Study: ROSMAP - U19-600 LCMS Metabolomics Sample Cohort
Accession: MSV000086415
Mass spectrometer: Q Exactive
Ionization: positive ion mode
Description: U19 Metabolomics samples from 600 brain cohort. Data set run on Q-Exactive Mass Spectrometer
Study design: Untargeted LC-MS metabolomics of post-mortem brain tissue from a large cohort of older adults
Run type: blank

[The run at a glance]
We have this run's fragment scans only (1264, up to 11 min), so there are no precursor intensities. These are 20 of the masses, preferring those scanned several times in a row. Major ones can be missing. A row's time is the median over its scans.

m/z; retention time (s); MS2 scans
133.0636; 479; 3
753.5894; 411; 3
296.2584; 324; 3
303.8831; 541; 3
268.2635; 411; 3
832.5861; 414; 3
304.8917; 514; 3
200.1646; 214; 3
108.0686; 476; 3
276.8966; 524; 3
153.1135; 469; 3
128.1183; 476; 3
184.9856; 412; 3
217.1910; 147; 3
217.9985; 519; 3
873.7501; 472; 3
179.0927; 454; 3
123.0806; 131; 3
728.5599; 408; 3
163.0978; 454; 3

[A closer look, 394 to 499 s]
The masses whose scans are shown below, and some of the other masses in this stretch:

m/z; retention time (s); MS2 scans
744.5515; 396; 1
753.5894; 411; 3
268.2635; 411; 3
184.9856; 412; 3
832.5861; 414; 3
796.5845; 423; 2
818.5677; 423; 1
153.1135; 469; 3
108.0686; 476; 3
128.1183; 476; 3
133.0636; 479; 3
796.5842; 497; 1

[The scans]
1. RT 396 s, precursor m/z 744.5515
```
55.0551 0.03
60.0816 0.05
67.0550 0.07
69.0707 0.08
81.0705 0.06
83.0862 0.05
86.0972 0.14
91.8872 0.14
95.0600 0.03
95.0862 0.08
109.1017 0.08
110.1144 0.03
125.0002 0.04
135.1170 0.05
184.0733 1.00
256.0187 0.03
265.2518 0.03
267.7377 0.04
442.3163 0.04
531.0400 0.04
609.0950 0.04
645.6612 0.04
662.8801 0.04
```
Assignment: The ion is C41H79NO8P+. Confidence 0.99. Class: Glycerophospholipids.
Assigned peaks:
  m/z 60.0816 C3H10N+
  m/z 67.0550 C5H7+
  m/z 69.0707 C5H9+
  m/z 81.0705 C6H9+
  m/z 83.0862 C6H11+
  m/z 86.0972 C5H12N+
  m/z 95.0862 C7H11+
  m/z 109.1017 C8H13+
  m/z 125.0002 C2H6O4P+
  m/z 135.1170 C10H15+
  m/z 184.0733 C5H15NO4P+

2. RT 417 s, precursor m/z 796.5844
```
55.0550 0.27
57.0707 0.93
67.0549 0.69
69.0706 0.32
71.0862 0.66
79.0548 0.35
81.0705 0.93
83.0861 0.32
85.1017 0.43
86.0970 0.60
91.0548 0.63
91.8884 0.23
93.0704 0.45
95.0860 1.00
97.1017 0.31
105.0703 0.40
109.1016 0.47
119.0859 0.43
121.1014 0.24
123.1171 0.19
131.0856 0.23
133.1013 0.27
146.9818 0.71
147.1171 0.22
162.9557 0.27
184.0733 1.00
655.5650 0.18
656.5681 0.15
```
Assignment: The ion is C45H83NO8P+. Confidence 0.99. Class: Glycerophospholipids.
Assigned peaks:
  m/z 55.0550 C4H7+
  m/z 57.0707 C4H9+
  m/z 67.0549 C5H7+
  m/z 69.0706 C5H9+
  m/z 71.0862 C5H11+
  m/z 79.0548 C6H7+
  m/z 81.0705 C6H9+
  m/z 83.0861 C6H11+
  m/z 85.1017 C6H13+
  m/z 86.0970 C5H12N+
  m/z 91.0548 C7H7+
  m/z 93.0704 C7H9+
  m/z 95.0860 C7H11+
  m/z 97.1017 C7H13+
  m/z 105.0703 C8H9+
  m/z 109.1016 C8H13+
  m/z 119.0859 C9H11+
  m/z 121.1014 C9H13+
  m/z 123.1171 C9H15+
  m/z 131.0856 C10H11+
  m/z 133.1013 C10H13+
  m/z 147.1171 C11H15+
  m/z 184.0733 C5H15NO4P+

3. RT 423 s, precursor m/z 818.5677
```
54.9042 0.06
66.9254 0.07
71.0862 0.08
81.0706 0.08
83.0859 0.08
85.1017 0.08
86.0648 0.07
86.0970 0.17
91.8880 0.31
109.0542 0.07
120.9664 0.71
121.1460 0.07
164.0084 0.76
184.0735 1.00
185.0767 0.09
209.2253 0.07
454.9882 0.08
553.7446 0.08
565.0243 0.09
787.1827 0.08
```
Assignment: The ion is C45H82NNaO8P+. Confidence 0.95. Class: Glycerophospholipids. This ion alone may not settle the call.
Assigned peaks:
  m/z 71.0862 C5H11+
  m/z 81.0706 C6H9+
  m/z 83.0859 C6H11+
  m/z 85.1017 C6H13+
  m/z 86.0970 C5H12N+
  m/z 164.0084 C2H8NNaO4P+

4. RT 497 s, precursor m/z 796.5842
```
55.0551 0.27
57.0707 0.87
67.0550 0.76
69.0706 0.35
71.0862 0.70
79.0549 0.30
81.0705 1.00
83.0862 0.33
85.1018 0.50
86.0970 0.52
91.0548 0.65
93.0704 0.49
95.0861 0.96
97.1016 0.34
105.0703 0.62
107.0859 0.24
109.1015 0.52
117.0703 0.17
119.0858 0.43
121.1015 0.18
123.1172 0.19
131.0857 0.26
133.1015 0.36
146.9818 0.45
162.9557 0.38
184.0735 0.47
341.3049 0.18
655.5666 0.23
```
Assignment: The ion is C45H83NO8P+. Confidence 0.99. Class: Glycerophospholipids.
Assigned peaks:
  m/z 55.0551 C4H7+
  m/z 57.0707 C4H9+
  m/z 67.0550 C5H7+
  m/z 69.0706 C5H9+
  m/z 71.0862 C5H11+
  m/z 79.0549 C6H7+
  m/z 81.0705 C6H9+
  m/z 83.0862 C6H11+
  m/z 85.1018 C6H13+
  m/z 86.0970 C5H12N+
  m/z 91.0548 C7H7+
  m/z 93.0704 C7H9+
  m/z 95.0861 C7H11+
  m/z 97.1016 C7H13+
  m/z 105.0703 C8H9+
  m/z 107.0859 C8H11+
  m/z 109.1015 C8H13+
  m/z 117.0703 C9H9+
  m/z 119.0858 C9H11+
  m/z 121.1015 C9H13+
  m/z 123.1172 C9H15+
  m/z 131.0857 C10H11+
  m/z 133.1015 C10H13+
  m/z 184.0735 C5H15NO4P+
  m/z 341.3049 C21H41O3+
  m/z 655.5666 C43H75O4+

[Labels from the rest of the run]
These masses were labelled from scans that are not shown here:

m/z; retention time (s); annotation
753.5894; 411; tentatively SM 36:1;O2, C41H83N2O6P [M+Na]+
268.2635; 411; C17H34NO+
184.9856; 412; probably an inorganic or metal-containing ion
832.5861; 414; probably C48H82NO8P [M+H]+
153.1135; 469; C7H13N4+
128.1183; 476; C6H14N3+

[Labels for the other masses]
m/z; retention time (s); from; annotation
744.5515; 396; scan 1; C41H79NO8P+
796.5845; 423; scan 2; C45H83NO8P+
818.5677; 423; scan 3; probably C45H82NNaO8P+
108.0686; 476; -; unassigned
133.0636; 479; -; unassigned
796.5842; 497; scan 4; C45H83NO8P+